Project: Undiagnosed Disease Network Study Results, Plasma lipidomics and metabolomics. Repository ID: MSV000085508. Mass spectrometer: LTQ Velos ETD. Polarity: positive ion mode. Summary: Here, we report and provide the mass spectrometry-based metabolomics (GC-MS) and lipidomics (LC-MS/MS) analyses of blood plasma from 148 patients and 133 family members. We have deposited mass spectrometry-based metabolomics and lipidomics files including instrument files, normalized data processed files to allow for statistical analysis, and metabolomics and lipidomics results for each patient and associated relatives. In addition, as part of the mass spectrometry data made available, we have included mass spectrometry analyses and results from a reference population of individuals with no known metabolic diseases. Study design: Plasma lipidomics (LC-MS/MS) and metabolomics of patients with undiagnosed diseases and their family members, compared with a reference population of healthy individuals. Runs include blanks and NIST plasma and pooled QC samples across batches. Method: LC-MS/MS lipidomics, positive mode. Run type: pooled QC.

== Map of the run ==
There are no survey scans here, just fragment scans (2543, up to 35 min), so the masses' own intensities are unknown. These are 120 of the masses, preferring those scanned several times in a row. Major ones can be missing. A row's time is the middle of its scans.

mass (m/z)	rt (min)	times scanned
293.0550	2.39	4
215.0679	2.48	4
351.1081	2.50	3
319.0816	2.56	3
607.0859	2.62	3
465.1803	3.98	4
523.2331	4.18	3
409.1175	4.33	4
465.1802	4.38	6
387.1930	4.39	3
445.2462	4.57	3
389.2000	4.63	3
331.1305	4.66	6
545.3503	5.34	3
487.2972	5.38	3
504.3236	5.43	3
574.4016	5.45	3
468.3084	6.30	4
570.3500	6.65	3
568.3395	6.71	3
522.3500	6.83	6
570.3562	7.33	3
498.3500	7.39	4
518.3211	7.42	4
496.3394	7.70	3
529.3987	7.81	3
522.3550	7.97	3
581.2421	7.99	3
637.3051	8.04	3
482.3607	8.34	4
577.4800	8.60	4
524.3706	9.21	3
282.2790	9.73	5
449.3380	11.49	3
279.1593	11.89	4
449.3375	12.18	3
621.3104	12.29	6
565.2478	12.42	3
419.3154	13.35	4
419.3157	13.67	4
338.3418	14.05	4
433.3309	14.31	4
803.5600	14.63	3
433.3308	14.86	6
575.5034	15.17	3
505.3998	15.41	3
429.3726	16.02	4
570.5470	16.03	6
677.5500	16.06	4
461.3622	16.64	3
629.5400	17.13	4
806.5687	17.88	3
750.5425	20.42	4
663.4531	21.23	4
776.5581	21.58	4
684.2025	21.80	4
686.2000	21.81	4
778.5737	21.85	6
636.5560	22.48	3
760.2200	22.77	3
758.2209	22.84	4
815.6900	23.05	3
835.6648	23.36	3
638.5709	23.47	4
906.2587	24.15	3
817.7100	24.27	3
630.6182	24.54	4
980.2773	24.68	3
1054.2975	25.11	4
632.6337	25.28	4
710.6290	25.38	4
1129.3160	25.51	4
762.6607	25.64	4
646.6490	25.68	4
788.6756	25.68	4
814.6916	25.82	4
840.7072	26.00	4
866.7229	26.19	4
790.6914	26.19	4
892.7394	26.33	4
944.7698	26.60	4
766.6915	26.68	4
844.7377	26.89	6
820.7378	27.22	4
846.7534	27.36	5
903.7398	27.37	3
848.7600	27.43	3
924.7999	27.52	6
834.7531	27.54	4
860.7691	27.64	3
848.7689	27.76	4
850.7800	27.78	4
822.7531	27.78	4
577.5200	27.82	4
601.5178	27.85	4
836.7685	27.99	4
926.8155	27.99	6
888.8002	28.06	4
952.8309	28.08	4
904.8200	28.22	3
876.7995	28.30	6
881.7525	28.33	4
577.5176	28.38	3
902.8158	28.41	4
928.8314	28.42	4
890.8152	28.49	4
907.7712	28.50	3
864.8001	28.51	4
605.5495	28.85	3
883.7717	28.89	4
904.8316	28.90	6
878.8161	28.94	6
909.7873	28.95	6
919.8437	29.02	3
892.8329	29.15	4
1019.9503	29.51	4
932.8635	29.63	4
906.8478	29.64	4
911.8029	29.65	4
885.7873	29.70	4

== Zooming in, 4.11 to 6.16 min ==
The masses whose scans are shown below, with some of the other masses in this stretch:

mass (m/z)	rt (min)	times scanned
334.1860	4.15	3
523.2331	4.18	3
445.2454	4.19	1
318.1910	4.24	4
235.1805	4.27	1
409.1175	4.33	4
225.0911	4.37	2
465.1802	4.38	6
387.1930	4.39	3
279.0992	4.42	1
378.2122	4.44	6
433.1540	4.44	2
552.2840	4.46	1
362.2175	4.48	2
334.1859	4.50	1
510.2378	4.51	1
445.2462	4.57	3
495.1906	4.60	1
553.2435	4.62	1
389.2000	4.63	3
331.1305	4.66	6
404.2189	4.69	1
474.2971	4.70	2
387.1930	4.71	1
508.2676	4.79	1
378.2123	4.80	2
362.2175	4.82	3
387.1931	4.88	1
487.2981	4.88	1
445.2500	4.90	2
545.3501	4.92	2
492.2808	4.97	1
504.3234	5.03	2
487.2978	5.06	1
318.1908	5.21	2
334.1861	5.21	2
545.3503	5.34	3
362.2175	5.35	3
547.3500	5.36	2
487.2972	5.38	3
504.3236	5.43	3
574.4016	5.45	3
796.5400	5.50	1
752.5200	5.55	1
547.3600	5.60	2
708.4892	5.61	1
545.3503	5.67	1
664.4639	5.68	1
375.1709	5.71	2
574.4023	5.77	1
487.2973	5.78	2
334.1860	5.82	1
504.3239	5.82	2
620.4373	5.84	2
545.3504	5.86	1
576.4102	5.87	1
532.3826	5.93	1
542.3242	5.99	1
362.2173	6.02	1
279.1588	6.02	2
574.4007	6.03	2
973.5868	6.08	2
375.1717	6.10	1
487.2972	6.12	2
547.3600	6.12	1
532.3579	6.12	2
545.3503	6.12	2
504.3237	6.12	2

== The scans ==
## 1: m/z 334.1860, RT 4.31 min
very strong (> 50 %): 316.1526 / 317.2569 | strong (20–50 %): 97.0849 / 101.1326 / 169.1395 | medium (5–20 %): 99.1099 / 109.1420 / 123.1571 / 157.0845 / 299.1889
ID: Composition C15H28NO7+; not identified further. This scan alone may not settle the call.

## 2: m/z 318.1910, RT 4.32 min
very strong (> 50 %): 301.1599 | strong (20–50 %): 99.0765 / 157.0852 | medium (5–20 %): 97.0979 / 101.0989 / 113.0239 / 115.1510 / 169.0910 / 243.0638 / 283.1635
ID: Composition C15H28NO6+; not identified further. This scan alone may not settle the call.

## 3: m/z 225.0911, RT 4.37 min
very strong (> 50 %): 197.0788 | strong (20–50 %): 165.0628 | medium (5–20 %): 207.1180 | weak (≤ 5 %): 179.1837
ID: Composition C15H13O2+; not identified further. This scan alone may not settle the call. Much of the strong signal is not assigned to this ion.

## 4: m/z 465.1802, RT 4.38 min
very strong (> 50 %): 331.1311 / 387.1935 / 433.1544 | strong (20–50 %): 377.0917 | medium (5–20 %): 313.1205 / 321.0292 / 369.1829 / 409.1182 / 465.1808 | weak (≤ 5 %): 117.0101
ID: Precursor loses CH4O to 433.1544, C4H8 to 409.1182. Tentative formulas, best first: C20H35O8P2+, score 0.55. If right, neutral C20H34O8P2, [M+H]+. Assuming C20H35O8P2+: assigned ions: 433.1544 C19H31O7P2+, 409.1182 C16H27O8P2+, 377.0917 C15H23O7P2+, 369.1829 C19H30O5P+, 321.0292 C11H15O7P2+, 313.1205 C15H22O5P+. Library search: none.

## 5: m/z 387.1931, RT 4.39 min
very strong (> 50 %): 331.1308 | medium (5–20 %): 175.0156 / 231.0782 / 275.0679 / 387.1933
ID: Precursor loses C4H8 to 331.1308. Tentative formulas, best first: C19H32O6P+, score 0.49. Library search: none.

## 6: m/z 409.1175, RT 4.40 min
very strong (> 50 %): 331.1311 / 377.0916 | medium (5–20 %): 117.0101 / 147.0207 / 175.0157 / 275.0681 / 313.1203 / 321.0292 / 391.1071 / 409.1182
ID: Likely metal adduct ion.

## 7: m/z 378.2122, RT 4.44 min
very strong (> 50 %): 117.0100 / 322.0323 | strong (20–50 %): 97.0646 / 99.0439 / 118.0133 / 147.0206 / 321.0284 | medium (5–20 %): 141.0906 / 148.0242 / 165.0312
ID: By mass alone: 99.0439 C5H7O2+, 97.0646 C6H9O+. Formula: undetermined. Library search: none.

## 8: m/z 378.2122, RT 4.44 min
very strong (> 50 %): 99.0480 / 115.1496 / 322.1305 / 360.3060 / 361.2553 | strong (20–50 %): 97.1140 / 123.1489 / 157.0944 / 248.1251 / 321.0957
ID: Formula: undetermined. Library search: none.

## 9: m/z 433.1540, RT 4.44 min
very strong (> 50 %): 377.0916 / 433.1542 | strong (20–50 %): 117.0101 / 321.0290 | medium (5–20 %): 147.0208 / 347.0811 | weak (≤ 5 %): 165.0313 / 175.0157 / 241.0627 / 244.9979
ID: Ion formula probably C19H31O7P2+.
Fragment ions:
147.0208 = C5H8O3P+
165.0313 = C5H10O4P+
175.0157 = C6H8O4P+
244.9979 = C5H11O7P2+ loss of C14H20
321.0290 = C11H15O7P2+ loss of C8H16
347.0811 = C14H21O6P2+ loss of C5H10O
377.0916 = C15H23O7P2+ loss of C4H8
433.1542 = precursor
Ranked candidates for C19H30O7P2 [M+H]+:
CC(C)(C)c1ccc(OP2(=O)OCC3(COP(=O)(O)C3)CO2)c(C(C)(C)C)c1 (in silico) (16%)
something else (84%)

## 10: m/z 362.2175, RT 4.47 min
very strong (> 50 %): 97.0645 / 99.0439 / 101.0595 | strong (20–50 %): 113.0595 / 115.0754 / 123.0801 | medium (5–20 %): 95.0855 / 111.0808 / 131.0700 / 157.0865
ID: Likely formula C17H28O7 ([M+NH4]+, ion C17H32NO7+).
Fragment ions:
95.0855 = C7H11+
97.0645 = C6H9O+
99.0439 = C5H7O2+
101.0595 = C5H9O2+
111.0808 = C7H11O+
113.0595 = C6H9O2+
115.0754 = C6H11O2+
123.0801 = C8H11O+
131.0700 = C6H11O3+
157.0865 = C8H13O3+

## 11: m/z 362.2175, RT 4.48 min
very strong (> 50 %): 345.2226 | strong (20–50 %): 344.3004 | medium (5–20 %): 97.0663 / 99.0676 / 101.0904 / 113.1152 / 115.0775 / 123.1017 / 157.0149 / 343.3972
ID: Composition C17H32NO7+; not identified further. This scan alone may not settle the call. Much of the strong signal is not assigned to this ion.

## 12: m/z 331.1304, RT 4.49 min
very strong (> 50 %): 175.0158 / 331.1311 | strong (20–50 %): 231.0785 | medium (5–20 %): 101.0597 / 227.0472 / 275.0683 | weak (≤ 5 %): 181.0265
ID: Ion formula probably C15H24O6P+.
Fragment ions:
101.0597 = C5H9O2+
175.0158 = C6H8O4P+ loss of C9H16O2
227.0472 = C10H12O4P+ loss of C5H12O2
231.0785 = C10H16O4P+ loss of C5H8O2
275.0683 = C11H16O6P+ loss of C4H8
331.1311 = precursor
Ranked candidates for C15H23O6P [M+H]+:
CCCCOP(=O)(OCC1(CO)COC1)Oc1ccccc1 (in silico) (15%)
something else (85%)

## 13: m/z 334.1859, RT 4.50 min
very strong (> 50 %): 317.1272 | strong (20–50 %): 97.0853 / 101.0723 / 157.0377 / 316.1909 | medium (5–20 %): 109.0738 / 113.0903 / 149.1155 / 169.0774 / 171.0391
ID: Composition C15H28NO7+; not identified further. This scan alone may not settle the call. Much of the strong signal is not assigned to this ion.

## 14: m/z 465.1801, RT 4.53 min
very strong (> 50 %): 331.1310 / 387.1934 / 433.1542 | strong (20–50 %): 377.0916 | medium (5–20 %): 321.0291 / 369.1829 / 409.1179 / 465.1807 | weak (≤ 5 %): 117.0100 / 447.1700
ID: Precursor loses CH4O to 433.1542, C4H8 to 409.1179. Tentative formulas, best first: C20H35O8P2+, score 0.62. If right, neutral C20H34O8P2, [M+H]+. Assuming C20H35O8P2+: fragment formulas: 447.1700 C20H33O7P2+, 433.1542 C19H31O7P2+, 409.1179 C16H27O8P2+, 377.0916 C15H23O7P2+, 369.1829 C19H30O5P+, 321.0291 C11H15O7P2+. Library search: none.

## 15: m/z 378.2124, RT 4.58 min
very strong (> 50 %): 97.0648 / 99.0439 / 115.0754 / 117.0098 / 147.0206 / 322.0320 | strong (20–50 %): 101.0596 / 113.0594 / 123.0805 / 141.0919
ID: By mass alone: 123.0805 C8H11O+, 115.0754 C6H11O2+, 101.0596 C5H9O2+, 99.0439 C5H7O2+, 97.0648 C6H9O+. Formula: undetermined. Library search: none.

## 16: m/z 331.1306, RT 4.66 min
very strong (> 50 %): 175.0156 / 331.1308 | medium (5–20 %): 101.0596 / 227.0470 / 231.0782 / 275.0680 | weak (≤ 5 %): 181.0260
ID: Ion formula probably C15H24O6P+.
Fragment ions:
101.0596 = C5H9O2+
175.0156 = C6H8O4P+ loss of C9H16O2
227.0470 = C10H12O4P+ loss of C5H12O2
231.0782 = C10H16O4P+ loss of C5H8O2
275.0680 = C11H16O6P+ loss of C4H8
331.1308 = precursor
Ranked candidates for C15H23O6P [M+H]+:
CCCCOP(=O)(OCC1(CO)COC1)Oc1ccccc1 (in silico) (15%)
something else (85%)

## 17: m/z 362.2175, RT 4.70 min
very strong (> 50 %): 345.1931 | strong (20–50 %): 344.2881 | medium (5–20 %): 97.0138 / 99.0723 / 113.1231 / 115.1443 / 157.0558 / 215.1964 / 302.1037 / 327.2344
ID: Composition C17H32NO7+; not identified further. This scan alone may not settle the call.

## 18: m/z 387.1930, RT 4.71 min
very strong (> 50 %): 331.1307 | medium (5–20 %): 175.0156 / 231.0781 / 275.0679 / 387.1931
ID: Precursor loses C4H8 to 331.1307. Tentative formulas, best first: C19H32O6P+, score 0.55. Assuming C19H32O6P+: assigned product ions: 331.1307 C15H24O6P+, 275.0679 C11H16O6P+, 231.0781 C10H16O4P+, 175.0156 C6H8O4P+. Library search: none.

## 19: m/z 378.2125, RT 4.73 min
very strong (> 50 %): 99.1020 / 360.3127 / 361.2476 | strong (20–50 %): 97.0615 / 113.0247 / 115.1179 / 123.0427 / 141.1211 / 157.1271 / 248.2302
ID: Formula: undetermined. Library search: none.

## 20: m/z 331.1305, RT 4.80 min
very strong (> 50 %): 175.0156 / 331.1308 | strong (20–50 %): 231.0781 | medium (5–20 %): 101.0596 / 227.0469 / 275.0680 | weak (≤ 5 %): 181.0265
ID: Ion formula probably C15H24O6P+.
Fragment ions:
101.0596 = C5H9O2+
175.0156 = C6H8O4P+ loss of C9H16O2
227.0469 = C10H12O4P+ loss of C5H12O2
231.0781 = C10H16O4P+ loss of C5H8O2
275.0680 = C11H16O6P+ loss of C4H8
331.1308 = precursor
Ranked candidates for C15H23O6P [M+H]+:
CCCCOP(=O)(OCC1(CO)COC1)Oc1ccccc1 (in silico) (15%)
something else (85%)

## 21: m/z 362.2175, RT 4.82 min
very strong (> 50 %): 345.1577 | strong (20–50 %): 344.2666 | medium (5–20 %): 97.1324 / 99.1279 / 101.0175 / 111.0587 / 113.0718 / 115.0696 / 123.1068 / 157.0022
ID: Composition C17H32NO7+; not identified further. This scan alone may not settle the call. Much of the strong signal is not assigned to this ion.

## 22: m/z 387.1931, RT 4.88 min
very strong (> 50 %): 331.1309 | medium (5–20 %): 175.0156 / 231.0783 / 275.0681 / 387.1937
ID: Precursor loses C4H8 to 331.1309. Tentative formulas, best first: C19H32O6P+, score 0.44. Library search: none.

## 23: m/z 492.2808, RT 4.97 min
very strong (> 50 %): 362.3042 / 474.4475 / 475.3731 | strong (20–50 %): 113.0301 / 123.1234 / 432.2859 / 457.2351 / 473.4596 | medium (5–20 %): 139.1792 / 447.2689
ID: Ion formula probably C23H42NO10+. This scan alone may not settle the call.

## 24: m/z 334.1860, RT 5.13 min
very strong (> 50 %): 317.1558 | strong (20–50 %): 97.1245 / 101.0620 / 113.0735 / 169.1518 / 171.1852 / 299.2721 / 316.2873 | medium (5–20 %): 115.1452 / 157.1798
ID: Composition C15H28NO7+; not identified further. This scan alone may not settle the call. Much of the strong signal is not assigned to this ion.

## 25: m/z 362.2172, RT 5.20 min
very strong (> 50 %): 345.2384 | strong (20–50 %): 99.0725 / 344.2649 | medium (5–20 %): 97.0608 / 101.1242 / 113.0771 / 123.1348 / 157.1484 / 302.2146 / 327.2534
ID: Composition C17H32NO7+; not identified further. This scan alone may not settle the call. Much of the strong signal is not assigned to this ion.

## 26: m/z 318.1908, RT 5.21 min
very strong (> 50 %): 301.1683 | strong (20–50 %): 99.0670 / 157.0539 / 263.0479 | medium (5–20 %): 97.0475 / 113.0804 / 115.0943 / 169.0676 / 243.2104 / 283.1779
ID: Composition C15H28NO6+; not identified further. This scan alone may not settle the call.

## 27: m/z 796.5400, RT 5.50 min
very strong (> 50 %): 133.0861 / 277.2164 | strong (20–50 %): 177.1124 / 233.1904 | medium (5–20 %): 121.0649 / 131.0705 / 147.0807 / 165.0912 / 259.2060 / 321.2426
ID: Likely formula C40H74O14 ([M+NH4]+, ion C40H78NO14+).
Fragment ions:
121.0649 = C8H9O+
131.0705 = C6H11O3+
133.0861 = C6H13O3+
147.0807 = C10H11O+
165.0912 = C10H13O2+
177.1124 = C8H17O4+
233.1904 = C16H25O+
259.2060 = C18H27O+
277.2164 = C18H29O2+
321.2426 = C20H33O3+
Ranked candidates for C40H74O14 [M+NH4]+:
Triton X-100.13, CC(C)(C)CC(C)(C)c1ccc(OCCOCCOCCOCCOCCOCCOCCOCCOCCOCCOCCOCCOCCO)cc1 (46%)
CCCCCCCCc1ccc(OCCOCCOCCOCCOCCOCCOCCOCCOCCOCCOCCOCCOCCO)cc1 (13%)
something else (41%)

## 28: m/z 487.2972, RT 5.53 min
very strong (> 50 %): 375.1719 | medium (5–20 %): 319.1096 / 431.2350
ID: Tentatively CC(C)(C)c1cc2c(c(C(C)(C)C)c1)OP(=O)(O)Oc1c(cc(C(C)(C)C)cc1C(C)(C)C)C2 (C29H43O4P, [M+H]+). Class: Organic phosphoric acids and derivatives.
Fragment ions:
319.1096 = C17H20O4P+ loss of C12H24
375.1719 = C21H28O4P+ loss of C8H16
431.2350 = C25H36O4P+ loss of C4H8
Ranked candidates for C29H43O4P [M+H]+:
CC(C)(C)c1cc2c(c(C(C)(C)C)c1)OP(=O)(O)Oc1c(cc(C(C)(C)C)cc1C(C)(C)C)C2 (54%)
CC(C)(C)c1ccc2c(C(C)(C)C)c1Cc1c(C(C)(C)C)ccc(c1C(C)(C)C)OP(=O)(O)O2 (4%)
COP1(=O)Oc2c(cc(C(C)(C)C)cc2C(C)(C)C)-c2cc(C(C)(C)C)cc(C(C)(C)C)c2O1 (4%)
CC(C)(C)c1cc2c(c(C(C)(C)C)c1)Cc1c(cc(C(C)(C)C)cc1C(C)(C)C)OP(=O)(O)O2 (4%)
something else (34%)

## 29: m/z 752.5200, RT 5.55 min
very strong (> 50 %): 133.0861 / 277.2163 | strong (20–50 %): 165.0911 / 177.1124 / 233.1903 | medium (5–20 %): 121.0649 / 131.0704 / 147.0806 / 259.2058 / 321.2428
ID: By mass alone: 133.0861 C6H13O3+, 131.0704 C6H11O3+, 121.0649 C8H9O+. Tentative formulas, best first: C42H75NO8P+, score 0.49; C44H70N3O7+, score 0.40; C40H76NNaO8P+, score 0.09. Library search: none.

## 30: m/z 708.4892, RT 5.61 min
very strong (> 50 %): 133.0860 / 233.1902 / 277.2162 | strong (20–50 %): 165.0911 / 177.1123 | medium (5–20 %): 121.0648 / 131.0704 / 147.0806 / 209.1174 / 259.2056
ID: Likely formula C36H66O12 ([M+NH4]+, ion C36H70NO12+).
Fragment ions:
121.0648 = C8H9O+
131.0704 = C6H11O3+
133.0860 = C6H13O3+
147.0806 = C10H11O+
165.0911 = C10H13O2+
177.1123 = C8H17O4+
209.1174 = C12H17O3+
233.1902 = C16H25O+
259.2056 = C18H27O+
277.2162 = C18H29O2+
Ranked candidates for C36H66O12 [M+NH4]+:
Octoxynol-11, CC(C)(C)CC(C)(C)c1ccc(OCCOCCOCCOCCOCCOCCOCCOCCOCCOCCOCCO)cc1 (44%)
CCCCCCCCc1ccc(OCCOCCOCCOCCOCCOCCOCCOCCOCCOCCOCCO)cc1 (20%)
something else (36%)

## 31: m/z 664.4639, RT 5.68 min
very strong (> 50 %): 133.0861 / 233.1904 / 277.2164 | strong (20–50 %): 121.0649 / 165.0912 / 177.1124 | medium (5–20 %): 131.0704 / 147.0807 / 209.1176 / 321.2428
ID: Likely formula C34H62O11 ([M+NH4]+, ion C34H66NO11+). Class: Benzene and substituted derivatives.
Fragment ions:
121.0649 = C8H9O+
131.0704 = C6H11O3+
133.0861 = C6H13O3+
147.0807 = C10H11O+
165.0912 = C10H13O2+
177.1124 = C8H17O4+
209.1176 = C12H17O3+
233.1904 = C16H25O+
277.2164 = C18H29O2+
321.2428 = C20H33O3+
Ranked candidates for C34H62O11 [M+NH4]+:
Oxtoxynol-10, CC(C)(C)CC(C)(C)c1ccc(OCCOCCOCCOCCOCCOCCOCCOCCOCCOCCO)cc1 (47%)
CCCCCCCCc1ccc(OCCOCCOCCOCCOCCOCCOCCOCCOCCOCCO)cc1 (9%)
CCCCCC(C)(C)c1ccc(OCCOCCOCCOCCOCCOCCOCCOCCOCCOCCO)cc1 (3%)
something else (41%)

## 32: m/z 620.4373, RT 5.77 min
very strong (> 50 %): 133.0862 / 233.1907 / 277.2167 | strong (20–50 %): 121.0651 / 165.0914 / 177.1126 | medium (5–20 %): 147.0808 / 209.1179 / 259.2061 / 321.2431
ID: Likely formula C32H58O10 ([M+NH4]+, ion C32H62NO10+). Class: Benzene and substituted derivatives.
Fragment ions:
121.0651 = C8H9O+
133.0862 = C6H13O3+
147.0808 = C10H11O+
165.0914 = C10H13O2+
177.1126 = C8H17O4+
209.1179 = C12H17O3+
233.1907 = C16H25O+
259.2061 = C18H27O+
277.2167 = C18H29O2+
321.2431 = C20H33O3+
Ranked candidates for C32H58O10 [M+NH4]+:
Igepal CA, CC(C)(C)CC(C)(C)c1ccc(OCCOCCOCCOCCOCCOCCOCCOCCOCCO)cc1 (44%)
CCCCCCCCc1ccc(OCCOCCOCCOCCOCCOCCOCCOCCOCCO)cc1 (14%)
something else (42%)

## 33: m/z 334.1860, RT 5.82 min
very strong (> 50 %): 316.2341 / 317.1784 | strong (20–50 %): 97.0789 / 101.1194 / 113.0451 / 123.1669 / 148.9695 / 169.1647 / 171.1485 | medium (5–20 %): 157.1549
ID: Ion formula probably C15H28NO7+. This scan alone may not settle the call. Much of the strong signal is not assigned to this ion.

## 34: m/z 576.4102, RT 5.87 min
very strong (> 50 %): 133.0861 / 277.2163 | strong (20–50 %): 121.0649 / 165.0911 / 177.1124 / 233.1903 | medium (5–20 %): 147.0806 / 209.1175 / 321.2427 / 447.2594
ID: Tentatively Anapoe-X-114, CC(C)(C)CC(C)(C)c1ccc(OCCOCCOCCOCCOCCOCCOCCOCCO)cc1 (C30H54O9, [M+NH4]+). Class: Benzene and substituted derivatives.
Fragment ions:
121.0649 = C8H9O+
133.0861 = C6H13O3+
147.0806 = C10H11O+
165.0911 = C10H13O2+
177.1124 = C8H17O4+
209.1175 = C12H17O3+
233.1903 = C16H25O+
277.2163 = C18H29O2+
447.2594 = C22H39O9+ loss of C8H19N
Ranked candidates for C30H54O9 [M+NH4]+:
Anapoe-X-114, CC(C)(C)CC(C)(C)c1ccc(OCCOCCOCCOCCOCCOCCOCCOCCO)cc1 (61%)
something else (39%)

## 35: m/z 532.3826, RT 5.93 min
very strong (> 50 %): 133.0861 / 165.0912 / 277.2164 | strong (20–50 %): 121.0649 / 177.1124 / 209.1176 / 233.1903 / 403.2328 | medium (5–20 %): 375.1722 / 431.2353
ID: Likely CC(C)(C)CC(C)(C)c1ccc(OCCOCCOCCOCCOCCOCCOCCO)cc1 (C28H50O8, [M+NH4]+). Class: Benzene and substituted derivatives.
Fragment ions:
121.0649 = C8H9O+
165.0912 = C10H13O2+
209.1176 = C12H17O3+
233.1903 = C16H25O+
277.2164 = C18H29O2+
403.2328 = C20H35O8+ loss of C8H19N
Ranked candidates for C28H50O8 [M+NH4]+:
CC(C)(C)CC(C)(C)c1ccc(OCCOCCOCCOCCOCCOCCOCCO)cc1 (73%)
something else (27%)

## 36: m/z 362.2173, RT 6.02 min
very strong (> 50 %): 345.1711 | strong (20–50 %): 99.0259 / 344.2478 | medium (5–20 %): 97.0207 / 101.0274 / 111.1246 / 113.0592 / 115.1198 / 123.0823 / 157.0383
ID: Composition C17H32NO7+; not identified further. This scan alone may not settle the call.

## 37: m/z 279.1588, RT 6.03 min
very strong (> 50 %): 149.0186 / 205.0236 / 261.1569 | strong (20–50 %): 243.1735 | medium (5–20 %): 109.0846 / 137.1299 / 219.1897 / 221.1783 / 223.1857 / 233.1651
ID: Composition C16H23O4+; not identified further. This scan alone may not settle the call. Much of the strong signal is not assigned to this ion.

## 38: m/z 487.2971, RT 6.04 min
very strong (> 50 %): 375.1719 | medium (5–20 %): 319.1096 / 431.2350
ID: Tentatively CC(C)(C)c1cc2c(c(C(C)(C)C)c1)OP(=O)(O)Oc1c(cc(C(C)(C)C)cc1C(C)(C)C)C2 (C29H43O4P, [M+H]+). Class: Organic phosphoric acids and derivatives.
Fragment ions:
319.1096 = C17H20O4P+ loss of C12H24
375.1719 = C21H28O4P+ loss of C8H16
431.2350 = C25H36O4P+ loss of C4H8
Ranked candidates for C29H43O4P [M+H]+:
CC(C)(C)c1cc2c(c(C(C)(C)C)c1)OP(=O)(O)Oc1c(cc(C(C)(C)C)cc1C(C)(C)C)C2 (54%)
CC(C)(C)c1ccc2c(C(C)(C)C)c1Cc1c(C(C)(C)C)ccc(c1C(C)(C)C)OP(=O)(O)O2 (4%)
COP1(=O)Oc2c(cc(C(C)(C)C)cc2C(C)(C)C)-c2cc(C(C)(C)C)cc(C(C)(C)C)c2O1 (4%)
CC(C)(C)c1cc2c(c(C(C)(C)C)c1)Cc1c(cc(C(C)(C)C)cc1C(C)(C)C)OP(=O)(O)O2 (4%)
something else (34%)

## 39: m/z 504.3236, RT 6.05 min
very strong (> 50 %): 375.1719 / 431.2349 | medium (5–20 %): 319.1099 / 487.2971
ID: Appears at about the same time as scan 38, and the two masses fit one molecule, C29H43O4P, as [M+H]+ there and [M+NH4]+ here. So this ion is probably C29H47NO4P+.
Fragment ions:
319.1099 = C17H20O4P+ loss of C12H27N
375.1719 = C21H28O4P+ loss of C8H19N
431.2349 = C25H36O4P+ loss of C4H11N
487.2971 = C29H44O4P+ loss of NH3
Ranked candidates for C29H43O4P [M+NH4]+:
CC(C)(C)c1cc2c(c(C(C)(C)C)c1)OP(=O)(O)Oc1c(cc(C(C)(C)C)cc1C(C)(C)C)C2 (47%)
something else (53%)

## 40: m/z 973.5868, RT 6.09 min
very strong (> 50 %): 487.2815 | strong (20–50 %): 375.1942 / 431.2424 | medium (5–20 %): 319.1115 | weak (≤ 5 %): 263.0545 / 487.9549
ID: Elutes with scan 38, and together they fit one molecule, C29H43O4P, as [M+H]+ there and [2M+H]+ here. So this ion is probably C58H87O8P2+.

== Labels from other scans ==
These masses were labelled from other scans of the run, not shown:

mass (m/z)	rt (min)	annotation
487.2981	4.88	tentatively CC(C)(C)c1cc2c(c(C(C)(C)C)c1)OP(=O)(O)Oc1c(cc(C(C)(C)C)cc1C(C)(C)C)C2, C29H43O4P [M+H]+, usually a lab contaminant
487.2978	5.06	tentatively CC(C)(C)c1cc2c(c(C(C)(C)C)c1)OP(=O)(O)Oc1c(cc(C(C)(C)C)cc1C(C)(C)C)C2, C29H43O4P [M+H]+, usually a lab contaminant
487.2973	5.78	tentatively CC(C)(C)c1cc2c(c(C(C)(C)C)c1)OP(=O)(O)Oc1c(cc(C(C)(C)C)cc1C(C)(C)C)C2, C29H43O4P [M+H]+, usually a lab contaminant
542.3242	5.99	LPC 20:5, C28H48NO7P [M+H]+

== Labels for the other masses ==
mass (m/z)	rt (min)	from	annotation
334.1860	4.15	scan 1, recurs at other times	probably C15H28NO7+ (perhaps background, or a peak's tail)
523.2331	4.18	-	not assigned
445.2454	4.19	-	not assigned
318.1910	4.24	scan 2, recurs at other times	probably C15H28NO6+ (perhaps background, or a peak's tail)
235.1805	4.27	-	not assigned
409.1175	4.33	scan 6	probably a metal adduct ion
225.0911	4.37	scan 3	probably C15H13O2+ (the spectrum may be mixed)
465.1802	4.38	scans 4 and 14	not assigned
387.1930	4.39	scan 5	not assigned
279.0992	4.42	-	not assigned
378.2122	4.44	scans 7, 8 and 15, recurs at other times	not assigned (perhaps background, or a peak's tail)
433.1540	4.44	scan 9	tentatively C19H31O7P2+
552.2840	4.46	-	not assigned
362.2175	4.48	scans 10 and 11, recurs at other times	probably C17H28O7 [M+NH4]+ (perhaps background, or a peak's tail)
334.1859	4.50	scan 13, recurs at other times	probably C15H28NO7+ (the spectrum may be mixed) (perhaps background, or a peak's tail)
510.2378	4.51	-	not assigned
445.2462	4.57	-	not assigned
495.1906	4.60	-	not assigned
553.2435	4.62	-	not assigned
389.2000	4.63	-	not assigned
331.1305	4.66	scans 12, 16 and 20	tentatively C15H24O6P+
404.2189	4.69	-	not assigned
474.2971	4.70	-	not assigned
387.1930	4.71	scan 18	not assigned
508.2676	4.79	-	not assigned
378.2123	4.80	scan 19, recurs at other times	not assigned (perhaps background, or a peak's tail)
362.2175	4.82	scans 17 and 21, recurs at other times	probably C17H32NO7+ (perhaps background, or a peak's tail)
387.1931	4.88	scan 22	not assigned
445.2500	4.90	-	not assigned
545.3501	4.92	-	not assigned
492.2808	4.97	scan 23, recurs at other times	tentatively C23H42NO10+ (perhaps background, or a peak's tail)
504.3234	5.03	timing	probably [M+NH4]+ of the molecule that gives 487.2978 (C29H43O4P), usually a lab contaminant
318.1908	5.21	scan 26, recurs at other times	probably C15H28NO6+ (perhaps background, or a peak's tail)
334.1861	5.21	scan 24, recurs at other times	probably C15H28NO7+ (the spectrum may be mixed) (perhaps background, or a peak's tail)
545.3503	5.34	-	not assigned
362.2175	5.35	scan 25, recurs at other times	probably C17H32NO7+ (the spectrum may be mixed) (perhaps background, or a peak's tail)
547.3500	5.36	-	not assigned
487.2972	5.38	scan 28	tentatively CC(C)(C)c1cc2c(c(C(C)(C)C)c1)OP(=O)(O)Oc1c(cc(C(C)(C)C)cc1C(C)(C)C)C2, C29H43O4P [M+H]+, usually a lab contaminant
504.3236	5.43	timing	probably [M+NH4]+ of the molecule that gives 487.2972 (C29H43O4P), usually a lab contaminant
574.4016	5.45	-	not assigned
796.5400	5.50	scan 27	probably C40H74O14 [M+NH4]+
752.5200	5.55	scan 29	not assigned
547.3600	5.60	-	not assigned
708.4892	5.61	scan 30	probably C36H66O12 [M+NH4]+, in a PEG-type series, so probably a contaminant
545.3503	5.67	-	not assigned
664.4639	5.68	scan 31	probably C34H62O11 [M+NH4]+, in a PEG-type series, so probably a contaminant
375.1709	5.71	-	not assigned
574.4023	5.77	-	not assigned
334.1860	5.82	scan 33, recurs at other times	tentatively C15H28NO7+ (the spectrum may be mixed) (perhaps background, or a peak's tail)
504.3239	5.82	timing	probably [M+NH4]+ of the molecule that gives 487.2973 (C29H43O4P), usually a lab contaminant
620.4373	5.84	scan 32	probably C32H58O10 [M+NH4]+, in a PEG-type series, so probably a contaminant
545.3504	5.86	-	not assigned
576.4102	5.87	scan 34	tentatively Anapoe-X-114, C30H54O9 [M+NH4]+, usually a lab contaminant
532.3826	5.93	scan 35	likely CC(C)(C)CC(C)(C)c1ccc(OCCOCCOCCOCCOCCOCCOCCO)cc1, C28H50O8 [M+NH4]+, usually a lab contaminant
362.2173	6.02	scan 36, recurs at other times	probably C17H32NO7+ (perhaps background, or a peak's tail)
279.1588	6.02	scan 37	probably C16H23O4+ (the spectrum may be mixed)
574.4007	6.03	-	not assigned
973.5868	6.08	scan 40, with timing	probably [2M+H]+ of the molecule that gives 487.2972 (C29H43O4P), usually a lab contaminant
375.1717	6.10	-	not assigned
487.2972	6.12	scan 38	tentatively CC(C)(C)c1cc2c(c(C(C)(C)C)c1)OP(=O)(O)Oc1c(cc(C(C)(C)C)cc1C(C)(C)C)C2, C29H43O4P [M+H]+, usually a lab contaminant
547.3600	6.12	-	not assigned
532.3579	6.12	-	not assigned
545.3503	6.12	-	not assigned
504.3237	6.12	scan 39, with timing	probably [M+NH4]+ of the molecule that gives 487.2972 (C29H43O4P), usually a lab contaminant

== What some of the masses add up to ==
- At 5.06 min, 2 masses probably come from one molecule, tentatively CC(C)(C)c1cc2c(c(C(C)(C)C)c1)OP(=O)(O)Oc1c(cc(C(C)(C)C)cc1C(C)(C)C)C2 (C29H43O4P), usually a lab contaminant: 487.2978 [M+H]+ and 504.3234 [M+NH4]+.
- At 5.38 min, 2 masses probably come from one molecule, tentatively CC(C)(C)c1cc2c(c(C(C)(C)C)c1)OP(=O)(O)Oc1c(cc(C(C)(C)C)cc1C(C)(C)C)C2 (C29H43O4P), usually a lab contaminant: 487.2972 [M+H]+ and 504.3236 [M+NH4]+.
- At 5.78 min, 2 masses probably come from one molecule, tentatively CC(C)(C)c1cc2c(c(C(C)(C)C)c1)OP(=O)(O)Oc1c(cc(C(C)(C)C)cc1C(C)(C)C)C2 (C29H43O4P), usually a lab contaminant: 487.2973 [M+H]+ and 504.3239 [M+NH4]+.
- At 6.12 min, 3 masses probably come from one molecule, tentatively CC(C)(C)c1cc2c(c(C(C)(C)C)c1)OP(=O)(O)Oc1c(cc(C(C)(C)C)cc1C(C)(C)C)C2 (C29H43O4P), usually a lab contaminant: 487.2972 [M+H]+, 504.3237 [M+NH4]+ and 973.5868 [2M+H]+.